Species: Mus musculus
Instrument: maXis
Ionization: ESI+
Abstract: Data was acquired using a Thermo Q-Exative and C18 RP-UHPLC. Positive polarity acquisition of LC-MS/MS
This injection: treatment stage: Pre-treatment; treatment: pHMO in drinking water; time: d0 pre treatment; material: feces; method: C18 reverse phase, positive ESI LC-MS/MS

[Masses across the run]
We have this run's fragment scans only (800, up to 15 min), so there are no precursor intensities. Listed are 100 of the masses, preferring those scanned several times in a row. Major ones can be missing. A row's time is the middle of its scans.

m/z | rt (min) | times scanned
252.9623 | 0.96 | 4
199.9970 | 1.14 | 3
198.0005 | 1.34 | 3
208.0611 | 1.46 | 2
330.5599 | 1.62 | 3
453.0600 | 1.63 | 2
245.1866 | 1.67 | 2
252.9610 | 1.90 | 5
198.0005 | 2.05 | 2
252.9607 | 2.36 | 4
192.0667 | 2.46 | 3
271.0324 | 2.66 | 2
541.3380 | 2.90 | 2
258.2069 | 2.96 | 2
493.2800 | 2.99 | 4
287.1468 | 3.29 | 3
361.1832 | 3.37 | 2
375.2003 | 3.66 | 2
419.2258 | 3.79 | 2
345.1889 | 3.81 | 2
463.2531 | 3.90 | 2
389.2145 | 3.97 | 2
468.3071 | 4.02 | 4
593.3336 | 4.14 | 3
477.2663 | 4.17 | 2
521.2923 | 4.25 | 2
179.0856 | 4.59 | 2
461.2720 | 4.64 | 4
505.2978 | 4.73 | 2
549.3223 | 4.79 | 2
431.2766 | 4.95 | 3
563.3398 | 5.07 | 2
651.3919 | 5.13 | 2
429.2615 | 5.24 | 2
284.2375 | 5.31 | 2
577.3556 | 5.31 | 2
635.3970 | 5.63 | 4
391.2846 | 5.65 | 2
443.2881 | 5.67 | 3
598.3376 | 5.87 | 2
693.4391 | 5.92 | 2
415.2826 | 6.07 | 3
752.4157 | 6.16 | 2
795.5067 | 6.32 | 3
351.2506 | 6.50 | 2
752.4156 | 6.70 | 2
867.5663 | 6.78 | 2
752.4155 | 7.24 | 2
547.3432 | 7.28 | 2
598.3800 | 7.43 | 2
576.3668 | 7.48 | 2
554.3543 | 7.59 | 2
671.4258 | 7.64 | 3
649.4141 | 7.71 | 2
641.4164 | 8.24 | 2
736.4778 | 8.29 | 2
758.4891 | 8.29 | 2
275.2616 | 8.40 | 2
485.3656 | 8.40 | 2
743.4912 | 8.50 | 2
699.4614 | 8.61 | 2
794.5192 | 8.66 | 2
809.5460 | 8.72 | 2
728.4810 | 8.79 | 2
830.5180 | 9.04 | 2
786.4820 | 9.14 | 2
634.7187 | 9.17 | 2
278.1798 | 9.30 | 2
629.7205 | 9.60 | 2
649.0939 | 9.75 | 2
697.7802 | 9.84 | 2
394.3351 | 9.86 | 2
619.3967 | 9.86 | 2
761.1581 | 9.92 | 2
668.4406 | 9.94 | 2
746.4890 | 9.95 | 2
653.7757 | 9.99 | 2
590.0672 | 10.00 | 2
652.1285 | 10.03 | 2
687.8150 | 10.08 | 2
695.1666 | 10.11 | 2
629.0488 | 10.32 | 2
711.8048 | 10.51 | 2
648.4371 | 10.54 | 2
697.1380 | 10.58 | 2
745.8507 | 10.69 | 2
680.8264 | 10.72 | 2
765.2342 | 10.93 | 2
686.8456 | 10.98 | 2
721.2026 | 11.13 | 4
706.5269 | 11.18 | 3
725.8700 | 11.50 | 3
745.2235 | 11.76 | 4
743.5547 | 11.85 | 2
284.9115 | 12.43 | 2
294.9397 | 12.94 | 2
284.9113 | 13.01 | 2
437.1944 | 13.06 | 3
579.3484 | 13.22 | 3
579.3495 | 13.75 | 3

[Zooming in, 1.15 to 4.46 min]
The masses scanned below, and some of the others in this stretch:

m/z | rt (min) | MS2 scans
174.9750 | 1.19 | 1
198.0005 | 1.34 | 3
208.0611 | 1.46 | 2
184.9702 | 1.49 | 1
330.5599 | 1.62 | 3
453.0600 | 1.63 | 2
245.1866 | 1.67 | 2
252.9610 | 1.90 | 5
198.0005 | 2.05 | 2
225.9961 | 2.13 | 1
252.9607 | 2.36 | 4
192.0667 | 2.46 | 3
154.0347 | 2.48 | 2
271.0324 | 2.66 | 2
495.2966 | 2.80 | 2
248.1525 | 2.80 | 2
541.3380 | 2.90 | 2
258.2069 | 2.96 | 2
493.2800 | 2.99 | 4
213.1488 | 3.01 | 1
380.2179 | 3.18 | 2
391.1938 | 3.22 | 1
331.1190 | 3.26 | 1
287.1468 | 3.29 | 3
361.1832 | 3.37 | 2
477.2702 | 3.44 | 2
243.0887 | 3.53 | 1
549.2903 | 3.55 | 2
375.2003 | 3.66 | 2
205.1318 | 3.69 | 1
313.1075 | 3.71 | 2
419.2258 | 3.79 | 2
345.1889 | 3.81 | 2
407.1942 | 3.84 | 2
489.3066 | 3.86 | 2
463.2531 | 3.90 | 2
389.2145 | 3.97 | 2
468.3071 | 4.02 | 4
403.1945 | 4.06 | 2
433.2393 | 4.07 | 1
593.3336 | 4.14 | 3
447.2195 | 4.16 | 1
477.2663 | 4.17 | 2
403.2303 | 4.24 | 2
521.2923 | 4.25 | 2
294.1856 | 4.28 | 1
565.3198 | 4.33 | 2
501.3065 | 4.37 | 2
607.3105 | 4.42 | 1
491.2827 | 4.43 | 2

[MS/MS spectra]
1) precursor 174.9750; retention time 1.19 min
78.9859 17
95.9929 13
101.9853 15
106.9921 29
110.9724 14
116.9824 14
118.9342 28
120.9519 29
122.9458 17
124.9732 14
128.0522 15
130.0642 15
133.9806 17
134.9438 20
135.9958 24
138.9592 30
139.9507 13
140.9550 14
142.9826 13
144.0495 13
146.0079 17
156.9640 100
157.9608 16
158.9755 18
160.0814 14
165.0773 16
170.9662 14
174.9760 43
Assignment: Likely inorganic or metal-containing ion.

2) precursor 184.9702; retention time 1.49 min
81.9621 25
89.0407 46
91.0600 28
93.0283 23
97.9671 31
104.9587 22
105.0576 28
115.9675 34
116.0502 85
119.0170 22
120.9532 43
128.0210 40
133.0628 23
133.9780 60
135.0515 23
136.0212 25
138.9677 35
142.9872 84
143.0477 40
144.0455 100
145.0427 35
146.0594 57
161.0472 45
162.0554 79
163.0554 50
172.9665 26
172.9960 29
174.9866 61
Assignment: Formula: undetermined. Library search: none.

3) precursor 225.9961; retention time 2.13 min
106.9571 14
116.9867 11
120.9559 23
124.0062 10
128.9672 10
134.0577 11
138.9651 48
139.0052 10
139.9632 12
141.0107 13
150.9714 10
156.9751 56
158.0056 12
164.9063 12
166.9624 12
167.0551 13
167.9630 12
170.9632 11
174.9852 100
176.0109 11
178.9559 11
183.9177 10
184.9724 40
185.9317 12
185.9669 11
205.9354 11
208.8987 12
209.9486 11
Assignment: Likely inorganic or metal-containing ion.

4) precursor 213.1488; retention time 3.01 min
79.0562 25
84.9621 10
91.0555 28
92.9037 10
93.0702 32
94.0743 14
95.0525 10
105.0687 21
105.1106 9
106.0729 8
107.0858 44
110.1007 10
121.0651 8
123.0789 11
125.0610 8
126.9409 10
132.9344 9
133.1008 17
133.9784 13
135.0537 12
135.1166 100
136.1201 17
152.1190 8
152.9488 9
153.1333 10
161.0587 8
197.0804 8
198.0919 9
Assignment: C12H21O3+; most likely C12H20O3 as [M+H]+. No structure assigned.

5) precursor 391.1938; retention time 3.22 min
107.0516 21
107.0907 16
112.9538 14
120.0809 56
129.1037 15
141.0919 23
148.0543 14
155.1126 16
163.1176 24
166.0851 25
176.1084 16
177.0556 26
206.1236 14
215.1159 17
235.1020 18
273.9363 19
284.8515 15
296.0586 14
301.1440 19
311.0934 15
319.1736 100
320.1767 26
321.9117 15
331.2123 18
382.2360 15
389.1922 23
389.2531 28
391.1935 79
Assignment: By mass alone: 141.0919 C8H13O2+, 120.0809 C8H10N+. Possible markers: 120.0809 (phenylalanine immonium). Formula: undetermined. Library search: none.

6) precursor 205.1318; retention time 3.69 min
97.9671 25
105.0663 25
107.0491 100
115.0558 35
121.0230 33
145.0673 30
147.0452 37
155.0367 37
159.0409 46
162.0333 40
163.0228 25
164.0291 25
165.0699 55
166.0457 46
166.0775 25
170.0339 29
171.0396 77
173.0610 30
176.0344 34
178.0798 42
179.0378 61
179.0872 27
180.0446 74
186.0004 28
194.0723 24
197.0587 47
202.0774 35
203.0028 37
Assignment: By mass alone: 105.0663 C3H9N2O2+. Formula: undetermined. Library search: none.

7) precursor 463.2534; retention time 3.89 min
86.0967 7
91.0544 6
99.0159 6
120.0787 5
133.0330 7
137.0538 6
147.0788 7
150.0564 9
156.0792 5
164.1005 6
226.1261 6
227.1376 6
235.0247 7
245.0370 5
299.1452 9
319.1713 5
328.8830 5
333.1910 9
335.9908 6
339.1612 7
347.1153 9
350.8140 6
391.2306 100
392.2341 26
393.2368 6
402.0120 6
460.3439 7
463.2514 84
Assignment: By mass alone: 91.0544 C7H7+, 86.0967 C5H12N+. Formula: undetermined. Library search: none.

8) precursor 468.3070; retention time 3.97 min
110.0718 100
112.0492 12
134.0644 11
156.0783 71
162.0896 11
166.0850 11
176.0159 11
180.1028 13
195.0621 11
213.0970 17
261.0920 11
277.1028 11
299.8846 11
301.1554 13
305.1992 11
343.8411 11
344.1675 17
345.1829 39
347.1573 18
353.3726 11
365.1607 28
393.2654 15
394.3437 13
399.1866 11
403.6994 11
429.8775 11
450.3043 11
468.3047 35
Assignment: Best ion formula, uncertain: C24H42N3O6+.

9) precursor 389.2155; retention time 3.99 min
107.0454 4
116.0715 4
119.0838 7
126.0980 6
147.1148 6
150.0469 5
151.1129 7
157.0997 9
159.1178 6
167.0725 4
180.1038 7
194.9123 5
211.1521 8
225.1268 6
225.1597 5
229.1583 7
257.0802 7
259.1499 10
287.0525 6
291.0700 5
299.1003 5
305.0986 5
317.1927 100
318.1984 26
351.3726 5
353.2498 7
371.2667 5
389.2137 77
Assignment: By mass alone: 159.1178 C12H15+, 151.1129 C10H15O+. Formula: undetermined. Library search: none.

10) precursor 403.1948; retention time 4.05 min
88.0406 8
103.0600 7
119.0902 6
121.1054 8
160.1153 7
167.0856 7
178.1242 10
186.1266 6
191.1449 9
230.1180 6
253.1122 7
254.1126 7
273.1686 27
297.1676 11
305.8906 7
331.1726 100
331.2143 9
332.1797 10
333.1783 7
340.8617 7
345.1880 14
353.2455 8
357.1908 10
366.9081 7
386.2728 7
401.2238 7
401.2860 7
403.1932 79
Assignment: C17H32NaO9+; most likely C17H32O9 as [M+Na]+. No structure assigned. A better scan would help confirm this.
Ranked candidates for C17H32O9 [M+Na]+: 17% C=CCOCCOCCOCCOCCOCCOCCOCC(=O)O | 11% C=COCCOCCOCCOCCOCCOCCOCCC(=O)O | 3% C=CC(=O)OCCOCCOCCOCCOCCOCCOCCO | 69% something else

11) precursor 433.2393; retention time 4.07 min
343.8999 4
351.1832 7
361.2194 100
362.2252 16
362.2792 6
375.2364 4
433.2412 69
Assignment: Best ion formula, uncertain: C19H38NaO9+. A better scan would help confirm this.
Ranked candidates for C19H38O9 [M+Na]+: 10% CCCCOCCOCCOCCOCCOCCOCCOCCC(=O)O | 90% something else

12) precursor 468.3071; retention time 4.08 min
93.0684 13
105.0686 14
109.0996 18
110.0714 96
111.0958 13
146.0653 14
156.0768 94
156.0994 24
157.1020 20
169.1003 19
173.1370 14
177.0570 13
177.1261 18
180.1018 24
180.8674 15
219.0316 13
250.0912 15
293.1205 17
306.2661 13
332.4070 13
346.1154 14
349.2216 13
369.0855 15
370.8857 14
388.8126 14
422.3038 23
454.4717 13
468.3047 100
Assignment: Neutral losses: CH2O2 to 422.3038. By mass alone: 157.1020 C12H13+, 156.0768 C6H10N3O2+, 110.0714 C5H8N3+. Possible markers: 110.0714 (histidine immonium). Formula: undetermined. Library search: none.

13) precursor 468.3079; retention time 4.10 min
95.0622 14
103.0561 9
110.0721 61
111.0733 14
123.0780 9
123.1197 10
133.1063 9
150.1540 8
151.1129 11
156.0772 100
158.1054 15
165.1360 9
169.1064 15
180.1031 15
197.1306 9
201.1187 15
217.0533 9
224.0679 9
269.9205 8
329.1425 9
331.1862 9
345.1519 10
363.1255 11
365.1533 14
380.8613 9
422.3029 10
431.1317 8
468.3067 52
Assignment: Neutral losses: CH2O2 to 422.3029. Assigned ions: 156.0772 C6H10N3O2+, 110.0721 C5H8N3+. C24H42N3O6+; most likely C24H41N3O6 as [M+H]+. No structure assigned. Likely class: Carboxylic acids and derivatives.
Ranked candidates for C24H41N3O6 [M+H]+: 12% CCCCCCCCC1OOC(CCCCCCCC(=O)NC(Cc2cnc[nH]2)C(=O)O)O1 (in silico) | 88% something else

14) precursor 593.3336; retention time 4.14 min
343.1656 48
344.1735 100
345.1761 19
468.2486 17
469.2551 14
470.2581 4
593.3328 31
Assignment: C33H45N4O6+; most likely C33H44N4O6 as [M+H]+. No structure assigned. Likely class: Tetrapyrroles and derivatives.
Ranked candidates for C33H44N4O6 [M+H]+: 16% CCC1=C(C)C(Cc2[nH]c(C=C3N=C(CC4NC(=O)C(C)C4CC)C(C)=C3CCC(=O)O)c(CCC(=O)O)c2C)NC1=O (in silico) | 84% something else

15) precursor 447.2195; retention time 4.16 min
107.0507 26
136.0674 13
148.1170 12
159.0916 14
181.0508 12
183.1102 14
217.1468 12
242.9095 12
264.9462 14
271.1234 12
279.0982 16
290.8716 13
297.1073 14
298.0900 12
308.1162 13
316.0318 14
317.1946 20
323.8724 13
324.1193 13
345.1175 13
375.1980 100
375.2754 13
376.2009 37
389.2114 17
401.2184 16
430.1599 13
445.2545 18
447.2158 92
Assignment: By mass alone: 159.0916 C10H11N2+. Formula: undetermined. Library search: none.

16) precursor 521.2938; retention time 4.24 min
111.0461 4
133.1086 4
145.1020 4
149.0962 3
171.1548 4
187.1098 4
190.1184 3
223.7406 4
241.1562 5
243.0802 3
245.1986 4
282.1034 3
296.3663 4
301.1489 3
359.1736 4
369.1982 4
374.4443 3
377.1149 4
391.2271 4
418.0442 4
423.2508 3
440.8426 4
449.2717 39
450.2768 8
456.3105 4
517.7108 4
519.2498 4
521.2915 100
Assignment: By mass alone: 145.1020 C11H13+. Formula: undetermined. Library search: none.

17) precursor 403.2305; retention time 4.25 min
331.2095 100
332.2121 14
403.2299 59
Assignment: C18H36NaO8+; most likely C18H36O8 as [M+Na]+. No structure assigned.

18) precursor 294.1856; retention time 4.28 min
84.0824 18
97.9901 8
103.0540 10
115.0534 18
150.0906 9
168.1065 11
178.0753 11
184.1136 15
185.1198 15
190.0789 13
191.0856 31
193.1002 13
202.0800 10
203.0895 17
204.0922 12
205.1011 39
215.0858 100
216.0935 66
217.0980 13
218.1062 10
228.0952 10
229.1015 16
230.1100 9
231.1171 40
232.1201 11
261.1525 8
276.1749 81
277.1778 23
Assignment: Neutral losses: H2O to 276.1749. C20H24NO+; most likely C20H23NO as [M+H]+. No structure assigned. Likely class: Dibenzocycloheptenes.
Ranked candidates for C20H23NO [M+H]+: 47% E-10-Hydroxyamitriptyline, CN(C)CCC=C1c2ccccc2CC(O)c2ccccc21 | 9% CN(C)CCCC1(O)C=c2ccccc2=Cc2ccccc21 | 5% CN(C)CCCC1(O)c2ccccc2C=Cc2ccccc21 | 39% something else

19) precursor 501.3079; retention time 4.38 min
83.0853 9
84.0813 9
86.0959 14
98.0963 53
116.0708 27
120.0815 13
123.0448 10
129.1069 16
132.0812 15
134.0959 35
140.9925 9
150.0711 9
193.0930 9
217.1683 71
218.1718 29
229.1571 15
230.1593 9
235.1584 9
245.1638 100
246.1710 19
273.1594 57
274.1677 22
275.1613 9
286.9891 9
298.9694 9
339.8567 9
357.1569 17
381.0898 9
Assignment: By mass alone: 132.0812 C9H10N+, 123.0448 C7H7O2+, 120.0815 C8H10N+, 116.0708 C5H10NO2+, 98.0963 C6H12N+. Formula: undetermined. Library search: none.

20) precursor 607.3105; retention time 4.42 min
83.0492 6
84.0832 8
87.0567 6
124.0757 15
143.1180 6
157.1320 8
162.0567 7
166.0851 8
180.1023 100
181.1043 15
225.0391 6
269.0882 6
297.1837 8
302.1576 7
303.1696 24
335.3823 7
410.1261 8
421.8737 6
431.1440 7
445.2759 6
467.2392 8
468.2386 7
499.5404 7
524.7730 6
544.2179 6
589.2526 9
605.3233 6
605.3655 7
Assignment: C33H43N4O7+; most likely C33H42N4O7 as [M+H]+. No structure assigned. A better scan would help confirm this.

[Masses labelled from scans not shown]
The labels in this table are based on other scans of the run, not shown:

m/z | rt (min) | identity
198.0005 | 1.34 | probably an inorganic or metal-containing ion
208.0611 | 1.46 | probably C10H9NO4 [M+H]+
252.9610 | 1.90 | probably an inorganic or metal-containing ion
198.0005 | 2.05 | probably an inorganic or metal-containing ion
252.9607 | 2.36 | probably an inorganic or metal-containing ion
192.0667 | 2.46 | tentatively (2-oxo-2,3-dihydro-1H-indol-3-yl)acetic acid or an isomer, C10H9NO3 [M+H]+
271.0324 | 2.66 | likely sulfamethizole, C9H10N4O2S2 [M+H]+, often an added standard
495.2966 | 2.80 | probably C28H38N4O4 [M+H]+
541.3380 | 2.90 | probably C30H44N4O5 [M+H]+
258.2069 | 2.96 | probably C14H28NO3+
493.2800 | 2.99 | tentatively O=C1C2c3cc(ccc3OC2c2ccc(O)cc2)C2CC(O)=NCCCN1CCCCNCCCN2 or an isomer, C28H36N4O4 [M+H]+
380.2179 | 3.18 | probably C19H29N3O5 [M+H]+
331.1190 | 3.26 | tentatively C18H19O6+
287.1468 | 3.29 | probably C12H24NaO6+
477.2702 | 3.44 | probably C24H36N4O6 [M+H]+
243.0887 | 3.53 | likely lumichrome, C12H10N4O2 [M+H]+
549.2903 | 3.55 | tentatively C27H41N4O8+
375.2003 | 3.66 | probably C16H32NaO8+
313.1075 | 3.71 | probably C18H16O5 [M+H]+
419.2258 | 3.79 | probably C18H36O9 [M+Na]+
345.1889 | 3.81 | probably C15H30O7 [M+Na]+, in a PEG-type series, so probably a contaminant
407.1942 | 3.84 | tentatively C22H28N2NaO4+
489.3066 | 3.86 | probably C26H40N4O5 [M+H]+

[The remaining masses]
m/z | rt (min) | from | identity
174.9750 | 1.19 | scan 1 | probably an inorganic or metal-containing ion
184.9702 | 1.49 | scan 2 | unknown
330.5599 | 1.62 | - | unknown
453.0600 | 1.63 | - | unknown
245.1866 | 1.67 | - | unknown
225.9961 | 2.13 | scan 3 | probably an inorganic or metal-containing ion
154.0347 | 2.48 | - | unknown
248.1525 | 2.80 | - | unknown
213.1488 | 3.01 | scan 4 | probably C12H20O3 [M+H]+
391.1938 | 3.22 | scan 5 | unknown
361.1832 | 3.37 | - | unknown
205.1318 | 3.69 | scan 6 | unknown
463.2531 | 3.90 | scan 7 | unknown
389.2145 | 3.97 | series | probably an ethoxylated polymer, in a series 44.026 Da apart in neutral mass
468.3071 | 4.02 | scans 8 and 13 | probably C24H41N3O6 [M+H]+
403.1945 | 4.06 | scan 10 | probably C17H32O9 [M+Na]+
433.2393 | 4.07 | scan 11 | tentatively C19H38NaO9+, in a PEG-type series, so probably a contaminant
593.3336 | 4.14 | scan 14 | probably C33H44N4O6 [M+H]+
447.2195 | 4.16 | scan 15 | unknown
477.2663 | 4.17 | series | probably an ethoxylated polymer, in a series 44.026 Da apart in neutral mass
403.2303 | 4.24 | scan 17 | probably C18H36O8 [M+Na]+
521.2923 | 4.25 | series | probably an ethoxylated polymer, in a series 44.026 Da apart in neutral mass
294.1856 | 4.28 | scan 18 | probably C20H23NO [M+H]+
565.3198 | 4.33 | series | probably an ethoxylated polymer, in a series 44.026 Da apart in neutral mass
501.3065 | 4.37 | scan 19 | unknown
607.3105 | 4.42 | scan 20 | probably C33H42N4O7 [M+H]+
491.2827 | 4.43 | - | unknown